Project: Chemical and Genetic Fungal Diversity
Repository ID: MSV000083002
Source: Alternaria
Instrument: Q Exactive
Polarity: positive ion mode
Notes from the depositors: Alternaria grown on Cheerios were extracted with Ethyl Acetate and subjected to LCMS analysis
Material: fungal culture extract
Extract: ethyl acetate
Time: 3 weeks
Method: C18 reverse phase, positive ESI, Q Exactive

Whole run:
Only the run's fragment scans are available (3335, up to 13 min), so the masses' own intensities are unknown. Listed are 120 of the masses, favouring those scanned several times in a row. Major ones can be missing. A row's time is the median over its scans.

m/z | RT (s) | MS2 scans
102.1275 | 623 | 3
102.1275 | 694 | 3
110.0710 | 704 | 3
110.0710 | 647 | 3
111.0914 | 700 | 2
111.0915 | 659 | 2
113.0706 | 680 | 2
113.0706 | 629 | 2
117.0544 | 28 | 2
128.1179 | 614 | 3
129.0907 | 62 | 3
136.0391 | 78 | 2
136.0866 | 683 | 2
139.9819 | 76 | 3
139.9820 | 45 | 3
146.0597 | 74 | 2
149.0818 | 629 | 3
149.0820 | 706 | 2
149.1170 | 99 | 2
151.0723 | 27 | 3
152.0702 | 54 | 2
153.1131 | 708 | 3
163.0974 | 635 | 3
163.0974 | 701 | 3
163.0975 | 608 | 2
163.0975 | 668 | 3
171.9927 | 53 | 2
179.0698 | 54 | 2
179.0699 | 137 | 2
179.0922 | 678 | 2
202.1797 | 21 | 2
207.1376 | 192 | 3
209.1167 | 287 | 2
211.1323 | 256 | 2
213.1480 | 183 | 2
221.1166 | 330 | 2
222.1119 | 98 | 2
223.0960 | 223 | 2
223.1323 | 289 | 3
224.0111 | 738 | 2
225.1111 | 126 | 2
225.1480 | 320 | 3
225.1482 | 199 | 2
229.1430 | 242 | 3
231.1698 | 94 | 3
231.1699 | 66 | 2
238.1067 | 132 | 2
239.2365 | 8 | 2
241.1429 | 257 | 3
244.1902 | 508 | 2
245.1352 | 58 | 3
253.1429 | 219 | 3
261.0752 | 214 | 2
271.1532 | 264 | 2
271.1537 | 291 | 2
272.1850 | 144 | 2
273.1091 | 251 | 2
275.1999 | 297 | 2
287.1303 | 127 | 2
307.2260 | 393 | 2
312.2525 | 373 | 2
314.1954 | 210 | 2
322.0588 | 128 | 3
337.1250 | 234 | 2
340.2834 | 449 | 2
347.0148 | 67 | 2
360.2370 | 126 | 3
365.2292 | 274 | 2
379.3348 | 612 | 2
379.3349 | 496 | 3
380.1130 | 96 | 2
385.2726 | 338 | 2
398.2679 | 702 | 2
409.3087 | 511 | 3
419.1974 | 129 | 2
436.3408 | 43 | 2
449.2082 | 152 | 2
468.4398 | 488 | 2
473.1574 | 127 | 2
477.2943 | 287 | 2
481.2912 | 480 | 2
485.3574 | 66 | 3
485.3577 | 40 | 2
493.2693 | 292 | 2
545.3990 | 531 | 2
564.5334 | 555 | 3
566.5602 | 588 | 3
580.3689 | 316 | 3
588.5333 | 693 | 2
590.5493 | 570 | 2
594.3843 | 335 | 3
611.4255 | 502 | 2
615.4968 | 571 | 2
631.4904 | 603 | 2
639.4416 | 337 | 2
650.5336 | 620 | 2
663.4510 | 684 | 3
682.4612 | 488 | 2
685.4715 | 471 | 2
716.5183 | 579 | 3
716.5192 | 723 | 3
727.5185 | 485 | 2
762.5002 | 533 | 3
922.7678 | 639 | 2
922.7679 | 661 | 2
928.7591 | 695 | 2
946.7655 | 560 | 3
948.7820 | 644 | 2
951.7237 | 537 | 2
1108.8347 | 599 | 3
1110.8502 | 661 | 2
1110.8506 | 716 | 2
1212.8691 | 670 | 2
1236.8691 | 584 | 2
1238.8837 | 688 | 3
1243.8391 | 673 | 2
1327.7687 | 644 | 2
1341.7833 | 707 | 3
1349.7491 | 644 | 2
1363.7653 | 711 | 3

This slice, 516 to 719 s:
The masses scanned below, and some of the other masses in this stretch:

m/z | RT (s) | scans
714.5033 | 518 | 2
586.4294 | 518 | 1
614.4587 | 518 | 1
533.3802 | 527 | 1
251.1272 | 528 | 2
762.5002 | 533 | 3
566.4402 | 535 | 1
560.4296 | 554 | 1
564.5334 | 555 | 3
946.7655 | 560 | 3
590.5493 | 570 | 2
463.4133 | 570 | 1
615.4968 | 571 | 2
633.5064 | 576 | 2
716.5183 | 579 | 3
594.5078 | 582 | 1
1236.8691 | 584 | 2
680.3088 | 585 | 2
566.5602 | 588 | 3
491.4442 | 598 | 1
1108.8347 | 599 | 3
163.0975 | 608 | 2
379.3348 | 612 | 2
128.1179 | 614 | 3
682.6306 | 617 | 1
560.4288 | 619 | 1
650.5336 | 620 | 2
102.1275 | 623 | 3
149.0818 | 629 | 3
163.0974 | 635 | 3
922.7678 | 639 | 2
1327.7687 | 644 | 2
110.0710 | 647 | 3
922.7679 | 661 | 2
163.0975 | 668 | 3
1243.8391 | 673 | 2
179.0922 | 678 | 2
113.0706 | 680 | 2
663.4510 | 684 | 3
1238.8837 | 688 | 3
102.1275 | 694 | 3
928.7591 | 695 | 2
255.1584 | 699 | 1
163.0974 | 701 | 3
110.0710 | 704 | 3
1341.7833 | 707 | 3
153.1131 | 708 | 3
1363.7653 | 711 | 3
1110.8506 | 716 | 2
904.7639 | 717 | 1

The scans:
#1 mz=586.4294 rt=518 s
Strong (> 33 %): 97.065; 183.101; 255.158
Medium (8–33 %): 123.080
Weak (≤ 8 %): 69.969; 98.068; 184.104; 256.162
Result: Candidate ion formulas, none certain: C32H60NO8+ 0.86. Assuming C32H60NO8+: assigned product ions: 255.158 C14H23O4+, 183.101 C10H15O3+, 123.080 C8H11O+, 97.065 C6H9O+.

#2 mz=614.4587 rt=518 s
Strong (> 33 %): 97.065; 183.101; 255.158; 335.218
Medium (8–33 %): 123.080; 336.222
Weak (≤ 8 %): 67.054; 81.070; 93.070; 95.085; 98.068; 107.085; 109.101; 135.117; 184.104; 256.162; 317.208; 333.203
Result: Fragments with one fitting formula: 123.080 C8H11O+, 97.065 C6H9O+, 95.085 C7H11+. Candidate ion formulas, none certain: C32H65NNaO8+ 0.15.

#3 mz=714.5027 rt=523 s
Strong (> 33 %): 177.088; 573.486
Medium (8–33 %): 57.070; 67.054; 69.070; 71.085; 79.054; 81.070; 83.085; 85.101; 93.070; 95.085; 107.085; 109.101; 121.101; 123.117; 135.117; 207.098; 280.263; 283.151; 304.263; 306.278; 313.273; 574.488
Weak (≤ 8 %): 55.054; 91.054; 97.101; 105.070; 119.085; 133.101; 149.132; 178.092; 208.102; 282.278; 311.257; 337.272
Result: Fragments are those of a phosphatidylethanolamine. Mass fits PE 34:3, C39H72NO8P, as [M+H]+.
Peak formulas, by exact mass: m/z 55.054 C4H7+ | m/z 57.070 C4H9+ | m/z 67.054 C5H7+ | m/z 69.070 C5H9+ | m/z 71.085 C5H11+ | m/z 79.054 C6H7+ | m/z 81.070 C6H9+ | m/z 83.085 C6H11+ | m/z 85.101 C6H13+ | m/z 91.054 C7H7+ | m/z 93.070 C7H9+ | m/z 95.085 C7H11+ | m/z 97.101 C7H13+ | m/z 105.070 C8H9+ | m/z 107.085 C8H11+ | m/z 109.101 C8H13+ | m/z 119.085 C9H11+ | m/z 121.101 C9H13+ | m/z 123.117 C9H15+ | m/z 133.101 C10H13+ | m/z 135.117 C10H15+ | m/z 149.132 C11H17+ | m/z 280.263 C18H34NO+ | m/z 282.278 C18H36NO+ | m/z 304.263 C20H34NO+ | m/z 306.278 C20H36NO+ | m/z 311.257 C19H35O3+ | m/z 313.273 C19H37O3+ | m/z 337.272 C21H37O3+ | m/z 573.486 C37H65O4+

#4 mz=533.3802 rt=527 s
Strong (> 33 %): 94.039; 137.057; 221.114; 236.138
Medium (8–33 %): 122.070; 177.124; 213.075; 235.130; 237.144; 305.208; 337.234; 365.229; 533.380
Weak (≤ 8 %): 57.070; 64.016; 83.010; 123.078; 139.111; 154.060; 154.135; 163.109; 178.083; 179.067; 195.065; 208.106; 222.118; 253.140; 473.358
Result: Fragments with one fitting formula: 139.111 C9H15O+, 57.070 C4H9+. Candidate ion formulas, none certain: C30H54NaO6+ 0.13.

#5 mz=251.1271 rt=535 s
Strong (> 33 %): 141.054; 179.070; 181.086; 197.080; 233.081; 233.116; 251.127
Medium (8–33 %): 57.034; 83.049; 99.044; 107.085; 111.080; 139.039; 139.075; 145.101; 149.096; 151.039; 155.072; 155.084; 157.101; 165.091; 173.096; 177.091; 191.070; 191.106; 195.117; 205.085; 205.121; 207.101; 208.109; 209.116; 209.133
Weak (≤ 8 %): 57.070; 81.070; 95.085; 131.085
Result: Likely formula C14H18O4 ([M+H]+, ion C14H19O4+).
Peak formulas, by exact mass: m/z 57.034 C3H5O+ | m/z 57.070 C4H9+ | m/z 81.070 C6H9+ | m/z 83.049 C5H7O+ | m/z 95.085 C7H11+ | m/z 99.044 C5H7O2+ | m/z 107.085 C8H11+ | m/z 111.080 C7H11O+ | m/z 131.085 C10H11+ | m/z 139.039 C7H7O3+ | m/z 139.075 C8H11O2+ | m/z 141.054 C7H9O3+ | m/z 145.101 C11H13+ | m/z 149.096 C10H13O+ | m/z 151.039 C8H7O3+ | m/z 157.101 C12H13+ (loss of C2H6O4) | m/z 165.091 C10H13O2+ (loss of C4H6O2) | m/z 173.096 C12H13O+ (loss of C2H6O3) | m/z 177.091 C11H13O2+ (loss of C3H6O2) | m/z 179.070 C10H11O3+ (loss of C4H8O) | m/z 181.086 C10H13O3+ (loss of C4H6O) | m/z 191.070 C11H11O3+ (loss of C3H8O) | m/z 191.106 C12H15O2+ (loss of C2H4O2) | m/z 197.080 C10H13O4+ (loss of C4H6) | m/z 205.085 C12H13O3+ (loss of C2H6O) | m/z 205.121 C13H17O2+ (loss of CH2O2) | m/z 207.101 C12H15O3+ (loss of C2H4O) | m/z 208.109 C12H16O3+• | m/z 209.116 C12H17O3+ (loss of C2H2O) | m/z 233.116 C14H17O3+ (loss of H2O) | m/z 251.127 C14H19O4+ (precursor)

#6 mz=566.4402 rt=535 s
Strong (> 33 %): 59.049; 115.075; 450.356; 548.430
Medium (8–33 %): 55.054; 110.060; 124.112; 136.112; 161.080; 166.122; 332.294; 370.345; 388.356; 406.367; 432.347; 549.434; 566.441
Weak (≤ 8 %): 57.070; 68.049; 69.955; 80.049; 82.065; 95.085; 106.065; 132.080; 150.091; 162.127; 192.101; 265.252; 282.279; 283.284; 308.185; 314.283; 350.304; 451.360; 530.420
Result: Likely formula C33H59NO6 ([M+H]+, ion C33H60NO6+).
Peak formulas, by exact mass: m/z 55.054 C4H7+ | m/z 57.070 C4H9+ | m/z 59.049 C3H7O+ | m/z 68.049 C4H6N+ | m/z 80.049 C5H6N+ | m/z 82.065 C5H8N+ | m/z 106.065 C7H8N+ | m/z 110.060 C6H8NO+ | m/z 115.075 C6H11O2+ | m/z 124.112 C8H14N+ | m/z 136.112 C9H14N+ | m/z 150.091 C9H12NO+ | m/z 161.080 C7H13O4+ | m/z 162.127 C11H16N+ | m/z 166.122 C10H16NO+ | m/z 265.252 C18H33O+ | m/z 282.279 C18H36NO+ | m/z 308.185 C17H26NO4+ | m/z 314.283 C22H36N+ | m/z 332.294 C22H38NO+ | m/z 350.304 C22H40NO2+ | m/z 370.345 C26H44N+ | m/z 388.356 C26H46NO+ | m/z 406.367 C26H48NO2+ | m/z 432.347 C27H46NO3+ | m/z 450.356 C27H48NO4+ | m/z 530.420 C33H56NO4+ (loss of 2 H2O) | m/z 548.430 C33H58NO5+ (loss of H2O) | m/z 566.441 C33H60NO6+ (precursor)

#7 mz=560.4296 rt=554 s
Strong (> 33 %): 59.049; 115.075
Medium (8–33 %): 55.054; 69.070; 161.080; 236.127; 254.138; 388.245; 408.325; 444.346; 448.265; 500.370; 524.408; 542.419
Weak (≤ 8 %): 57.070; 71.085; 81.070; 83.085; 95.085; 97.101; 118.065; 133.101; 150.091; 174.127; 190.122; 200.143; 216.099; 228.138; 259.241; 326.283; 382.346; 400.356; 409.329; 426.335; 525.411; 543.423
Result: The ion is C34H58NO5+.
Peak formulas, by exact mass: m/z 55.054 C4H7+ | m/z 57.070 C4H9+ | m/z 59.049 C3H7O+ | m/z 69.070 C5H9+ | m/z 71.085 C5H11+ | m/z 81.070 C6H9+ | m/z 83.085 C6H11+ | m/z 97.101 C7H13+ | m/z 115.075 C6H11O2+ | m/z 161.080 C7H13O4+ | m/z 174.127 C12H16N+ | m/z 190.122 C12H16NO+ | m/z 228.138 C15H18NO+ | m/z 236.127 C13H18NO3+ | m/z 254.138 C13H20NO4+ | m/z 259.241 C19H31+ | m/z 382.346 C27H44N+ | m/z 400.356 C27H46NO+ | m/z 444.346 C28H46NO3+ | m/z 524.408 C34H54NO3+ (loss of 2 H2O) | m/z 542.419 C34H56NO4+ (loss of H2O)

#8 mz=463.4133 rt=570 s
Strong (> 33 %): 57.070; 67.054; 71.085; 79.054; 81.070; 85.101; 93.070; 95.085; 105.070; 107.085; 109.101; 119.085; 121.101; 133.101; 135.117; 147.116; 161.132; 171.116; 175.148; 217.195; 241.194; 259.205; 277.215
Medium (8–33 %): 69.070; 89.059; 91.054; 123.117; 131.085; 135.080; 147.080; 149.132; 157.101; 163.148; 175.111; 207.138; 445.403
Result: Ion formula probably C30H55O3+.
Peak formulas, by exact mass: m/z 57.070 C4H9+ | m/z 67.054 C5H7+ | m/z 69.070 C5H9+ | m/z 71.085 C5H11+ | m/z 79.054 C6H7+ | m/z 81.070 C6H9+ | m/z 85.101 C6H13+ | m/z 91.054 C7H7+ | m/z 93.070 C7H9+ | m/z 95.085 C7H11+ | m/z 105.070 C8H9+ | m/z 107.085 C8H11+ | m/z 109.101 C8H13+ | m/z 119.085 C9H11+ | m/z 121.101 C9H13+ | m/z 123.117 C9H15+ | m/z 131.085 C10H11+ | m/z 133.101 C10H13+ | m/z 135.080 C9H11O+ | m/z 135.117 C10H15+ | m/z 147.080 C10H11O+ | m/z 147.116 C11H15+ | m/z 149.132 C11H17+ | m/z 157.101 C12H13+ | m/z 161.132 C12H17+ | m/z 163.148 C12H19+ | m/z 171.116 C13H15+ | m/z 175.111 C12H15O+ | m/z 175.148 C13H19+ | m/z 207.138 C13H19O2+ | m/z 217.195 C16H25+ | m/z 241.194 C18H25+ | m/z 277.215 C18H29O2+ | m/z 445.403 C30H53O2+ (loss of H2O)

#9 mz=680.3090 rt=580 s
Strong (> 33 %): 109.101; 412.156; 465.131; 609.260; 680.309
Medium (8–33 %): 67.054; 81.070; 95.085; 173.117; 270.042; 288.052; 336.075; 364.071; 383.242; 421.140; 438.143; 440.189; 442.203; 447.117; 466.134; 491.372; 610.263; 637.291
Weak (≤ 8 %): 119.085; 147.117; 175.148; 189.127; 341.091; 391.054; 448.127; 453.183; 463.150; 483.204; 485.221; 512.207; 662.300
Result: Fragments with one fitting formula: 173.117 C9H17O3+, 147.117 C11H15+, 119.085 C9H11+, 109.101 C8H13+, 95.085 C7H11+, 81.070 C6H9+, 67.054 C5H7+.

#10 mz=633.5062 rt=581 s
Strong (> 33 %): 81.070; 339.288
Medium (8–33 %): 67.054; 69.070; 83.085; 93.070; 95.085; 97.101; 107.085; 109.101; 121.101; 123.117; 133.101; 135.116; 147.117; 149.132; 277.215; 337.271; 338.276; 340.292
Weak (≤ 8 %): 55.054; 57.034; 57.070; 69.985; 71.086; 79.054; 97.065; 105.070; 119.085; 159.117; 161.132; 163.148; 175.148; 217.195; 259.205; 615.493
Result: Ion formula probably C39H69O6+.
Peak formulas, by exact mass: m/z 55.054 C4H7+ | m/z 57.034 C3H5O+ | m/z 57.070 C4H9+ | m/z 67.054 C5H7+ | m/z 69.070 C5H9+ | m/z 71.086 C5H11+ | m/z 79.054 C6H7+ | m/z 81.070 C6H9+ | m/z 83.085 C6H11+ | m/z 93.070 C7H9+ | m/z 95.085 C7H11+ | m/z 97.065 C6H9O+ | m/z 97.101 C7H13+ | m/z 105.070 C8H9+ | m/z 107.085 C8H11+ | m/z 109.101 C8H13+ | m/z 119.085 C9H11+ | m/z 121.101 C9H13+ | m/z 123.117 C9H15+ | m/z 133.101 C10H13+ | m/z 135.116 C10H15+ | m/z 147.117 C11H15+ | m/z 149.132 C11H17+ | m/z 159.117 C12H15+ | m/z 161.132 C12H17+ | m/z 163.148 C12H19+ | m/z 175.148 C13H19+ | m/z 217.195 C16H25+ | m/z 259.205 C18H27O+ | m/z 277.215 C18H29O2+ | m/z 339.288 C21H39O3+

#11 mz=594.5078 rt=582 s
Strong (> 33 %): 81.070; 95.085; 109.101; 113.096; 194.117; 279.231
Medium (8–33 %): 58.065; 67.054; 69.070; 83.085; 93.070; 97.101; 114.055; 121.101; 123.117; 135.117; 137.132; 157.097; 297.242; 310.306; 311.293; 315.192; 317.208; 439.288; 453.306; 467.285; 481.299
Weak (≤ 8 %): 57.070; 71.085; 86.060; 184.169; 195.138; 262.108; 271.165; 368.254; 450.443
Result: Ion formula probably C36H68NO5+. This scan alone may not settle the call.
Peak formulas, by exact mass: m/z 57.070 C4H9+ | m/z 67.054 C5H7+ | m/z 69.070 C5H9+ | m/z 71.085 C5H11+ | m/z 81.070 C6H9+ | m/z 83.085 C6H11+ | m/z 93.070 C7H9+ | m/z 95.085 C7H11+ | m/z 97.101 C7H13+ | m/z 109.101 C8H13+ | m/z 113.096 C7H13O+ | m/z 121.101 C9H13+ | m/z 123.117 C9H15+ | m/z 135.117 C10H15+ | m/z 137.132 C10H17+ | m/z 184.169 C11H22NO+ | m/z 194.117 C11H16NO2+ | m/z 195.138 C12H19O2+ | m/z 279.231 C18H31O2+ | m/z 297.242 C18H33O3+ | m/z 311.293 C20H39O2+

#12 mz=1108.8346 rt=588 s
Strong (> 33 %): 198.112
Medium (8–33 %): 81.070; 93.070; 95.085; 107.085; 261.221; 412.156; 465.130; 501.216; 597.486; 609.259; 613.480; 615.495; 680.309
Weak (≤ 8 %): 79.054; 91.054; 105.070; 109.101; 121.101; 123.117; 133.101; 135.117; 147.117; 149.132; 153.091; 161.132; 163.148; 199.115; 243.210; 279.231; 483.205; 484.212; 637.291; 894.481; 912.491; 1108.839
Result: Fragments with one fitting formula: 161.132 C12H17+, 149.132 C11H17+, 147.117 C11H15+, 135.117 C10H15+, 133.101 C10H13+, 121.101 C9H13+, 109.101 C8H13+, 107.085 C8H11+, 95.085 C7H11+, 93.070 C7H9+, 91.054 C7H7+, 81.070 C6H9+, 79.054 C6H7+.

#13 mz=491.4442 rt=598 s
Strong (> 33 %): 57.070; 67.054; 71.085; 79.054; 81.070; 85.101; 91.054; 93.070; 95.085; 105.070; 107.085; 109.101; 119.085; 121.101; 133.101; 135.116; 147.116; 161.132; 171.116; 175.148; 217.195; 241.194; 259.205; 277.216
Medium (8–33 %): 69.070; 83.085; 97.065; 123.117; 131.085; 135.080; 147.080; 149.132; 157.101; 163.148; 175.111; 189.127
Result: Likely formula C32H58O3 ([M+H]+, ion C32H59O3+).
Peak formulas, by exact mass: m/z 57.070 C4H9+ | m/z 67.054 C5H7+ | m/z 69.070 C5H9+ | m/z 71.085 C5H11+ | m/z 79.054 C6H7+ | m/z 81.070 C6H9+ | m/z 83.085 C6H11+ | m/z 85.101 C6H13+ | m/z 91.054 C7H7+ | m/z 93.070 C7H9+ | m/z 95.085 C7H11+ | m/z 97.065 C6H9O+ | m/z 105.070 C8H9+ | m/z 107.085 C8H11+ | m/z 109.101 C8H13+ | m/z 119.085 C9H11+ | m/z 121.101 C9H13+ | m/z 123.117 C9H15+ | m/z 131.085 C10H11+ | m/z 133.101 C10H13+ | m/z 135.080 C9H11O+ | m/z 135.116 C10H15+ | m/z 147.080 C10H11O+ | m/z 147.116 C11H15+ | m/z 149.132 C11H17+ | m/z 157.101 C12H13+ | m/z 161.132 C12H17+ | m/z 163.148 C12H19+ | m/z 171.116 C13H15+ | m/z 175.111 C12H15O+ | m/z 175.148 C13H19+ | m/z 189.127 C13H17O+ | m/z 217.195 C16H25+ | m/z 241.194 C18H25+ | m/z 259.205 C18H27O+ | m/z 277.216 C18H29O2+

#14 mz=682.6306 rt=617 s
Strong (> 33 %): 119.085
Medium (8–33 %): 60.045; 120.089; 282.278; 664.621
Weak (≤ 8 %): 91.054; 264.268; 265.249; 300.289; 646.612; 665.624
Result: Likely formula C42H83NO5 ([M+H]+, ion C42H84NO5+). Class: Sphingolipids.
Peak formulas, by exact mass: m/z 60.045 C2H6NO+ | m/z 119.085 C9H11+ | m/z 264.268 C18H34N+ | m/z 282.278 C18H36NO+ | m/z 300.289 C18H38NO2+ | m/z 664.621 C42H82NO4+ (loss of H2O)

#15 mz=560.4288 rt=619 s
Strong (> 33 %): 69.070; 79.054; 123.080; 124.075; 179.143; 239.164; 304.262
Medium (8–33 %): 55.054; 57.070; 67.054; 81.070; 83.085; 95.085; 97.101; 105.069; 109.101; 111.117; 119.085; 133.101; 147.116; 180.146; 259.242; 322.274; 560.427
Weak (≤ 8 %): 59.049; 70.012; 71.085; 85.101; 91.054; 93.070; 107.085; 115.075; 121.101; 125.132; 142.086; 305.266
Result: Formula only (level 4): ion C34H58NO5+; adduct uncertain.
Peak formulas, by exact mass: m/z 55.054 C4H7+ | m/z 57.070 C4H9+ | m/z 59.049 C3H7O+ | m/z 67.054 C5H7+ | m/z 69.070 C5H9+ | m/z 71.085 C5H11+ | m/z 79.054 C6H7+ | m/z 81.070 C6H9+ | m/z 83.085 C6H11+ | m/z 85.101 C6H13+ | m/z 91.054 C7H7+ | m/z 93.070 C7H9+ | m/z 95.085 C7H11+ | m/z 97.101 C7H13+ | m/z 105.069 C8H9+ | m/z 107.085 C8H11+ | m/z 109.101 C8H13+ | m/z 111.117 C8H15+ | m/z 115.075 C6H11O2+ | m/z 119.085 C9H11+ | m/z 121.101 C9H13+ | m/z 123.080 C8H11O+ | m/z 125.132 C9H17+ | m/z 133.101 C10H13+ | m/z 147.116 C11H15+ | m/z 179.143 C12H19O+ | m/z 239.164 C14H23O3+ | m/z 259.242 C19H31+ | m/z 304.262 C20H34NO+ | m/z 322.274 C20H36NO2+ | m/z 560.427 C34H58NO5+ (precursor)

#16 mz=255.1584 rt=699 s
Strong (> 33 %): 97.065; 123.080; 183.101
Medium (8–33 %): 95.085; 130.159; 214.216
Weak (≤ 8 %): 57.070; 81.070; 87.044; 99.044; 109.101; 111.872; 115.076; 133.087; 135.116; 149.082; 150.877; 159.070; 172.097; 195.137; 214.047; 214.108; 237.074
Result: Likely formula C14H22O4 ([M+H]+, ion C14H23O4+).
Peak formulas, by exact mass: m/z 57.070 C4H9+ | m/z 95.085 C7H11+ | m/z 97.065 C6H9O+ | m/z 99.044 C5H7O2+ | m/z 123.080 C8H11O+ | m/z 183.101 C10H15O3+ (loss of C4H8O)

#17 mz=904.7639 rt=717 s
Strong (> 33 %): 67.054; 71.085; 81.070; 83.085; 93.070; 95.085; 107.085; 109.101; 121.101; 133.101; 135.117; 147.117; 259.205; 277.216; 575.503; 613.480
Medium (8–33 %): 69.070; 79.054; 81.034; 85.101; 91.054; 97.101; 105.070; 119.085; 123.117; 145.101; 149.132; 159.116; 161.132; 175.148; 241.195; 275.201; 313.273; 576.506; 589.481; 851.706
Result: Fragments with one fitting formula: 161.132 C12H17+, 159.116 C12H15+, 149.132 C11H17+, 147.117 C11H15+, 145.101 C11H13+, 135.117 C10H15+, 133.101 C10H13+, 123.117 C9H15+, 121.101 C9H13+, 119.085 C9H11+, 109.101 C8H13+, 107.085 C8H11+, 105.070 C8H9+, 97.101 C7H13+, 95.085 C7H11+, 93.070 C7H9+, 91.054 C7H7+, 85.101 C6H13+, 83.085 C6H11+, 81.070 C6H9+, 81.034 C5H5O+, 79.054 C6H7+, 71.085 C5H11+, 69.070 C5H9+, 67.054 C5H7+.

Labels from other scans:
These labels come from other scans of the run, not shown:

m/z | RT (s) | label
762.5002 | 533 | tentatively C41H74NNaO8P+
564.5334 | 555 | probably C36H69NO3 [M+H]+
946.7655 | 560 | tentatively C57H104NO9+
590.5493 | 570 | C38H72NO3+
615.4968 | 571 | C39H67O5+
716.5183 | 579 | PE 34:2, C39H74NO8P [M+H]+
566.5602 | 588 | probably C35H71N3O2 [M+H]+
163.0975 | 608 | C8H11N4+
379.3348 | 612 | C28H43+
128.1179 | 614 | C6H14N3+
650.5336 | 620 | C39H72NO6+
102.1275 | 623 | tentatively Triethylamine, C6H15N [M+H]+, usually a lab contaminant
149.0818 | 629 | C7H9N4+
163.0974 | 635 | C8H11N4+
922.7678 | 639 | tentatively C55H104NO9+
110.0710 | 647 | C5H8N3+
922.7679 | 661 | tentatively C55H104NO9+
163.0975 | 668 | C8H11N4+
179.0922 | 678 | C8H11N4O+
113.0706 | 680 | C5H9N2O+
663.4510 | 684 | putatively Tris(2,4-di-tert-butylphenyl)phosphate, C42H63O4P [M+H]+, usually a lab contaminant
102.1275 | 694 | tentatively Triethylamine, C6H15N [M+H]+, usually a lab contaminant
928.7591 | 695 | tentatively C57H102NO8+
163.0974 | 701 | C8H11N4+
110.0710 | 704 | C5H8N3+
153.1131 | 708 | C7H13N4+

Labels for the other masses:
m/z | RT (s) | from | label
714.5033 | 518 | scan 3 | PE 34:3, C39H72NO8P [M+H]+
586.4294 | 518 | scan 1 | unassigned
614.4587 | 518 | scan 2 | unassigned
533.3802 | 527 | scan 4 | unassigned
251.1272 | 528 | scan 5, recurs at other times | probably C14H18O4 [M+H]+ (perhaps background, or a peak's tail)
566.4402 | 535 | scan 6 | probably C33H59NO6 [M+H]+
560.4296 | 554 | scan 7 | C34H58NO5+
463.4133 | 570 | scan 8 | tentatively C30H55O3+
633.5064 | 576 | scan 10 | tentatively C39H69O6+
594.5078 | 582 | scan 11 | tentatively C36H68NO5+
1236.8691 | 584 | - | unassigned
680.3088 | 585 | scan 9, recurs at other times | unassigned (perhaps background, or a peak's tail)
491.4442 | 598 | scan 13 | probably C32H58O3 [M+H]+
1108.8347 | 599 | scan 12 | unassigned
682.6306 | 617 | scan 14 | probably C42H83NO5 [M+H]+
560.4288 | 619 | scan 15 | C34H58NO5+
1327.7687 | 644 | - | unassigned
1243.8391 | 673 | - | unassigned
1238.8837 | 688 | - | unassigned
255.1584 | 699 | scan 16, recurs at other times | probably C14H22O4 [M+H]+ (perhaps background, or a peak's tail)
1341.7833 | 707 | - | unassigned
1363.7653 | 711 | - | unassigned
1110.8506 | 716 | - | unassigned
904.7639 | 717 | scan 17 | unassigned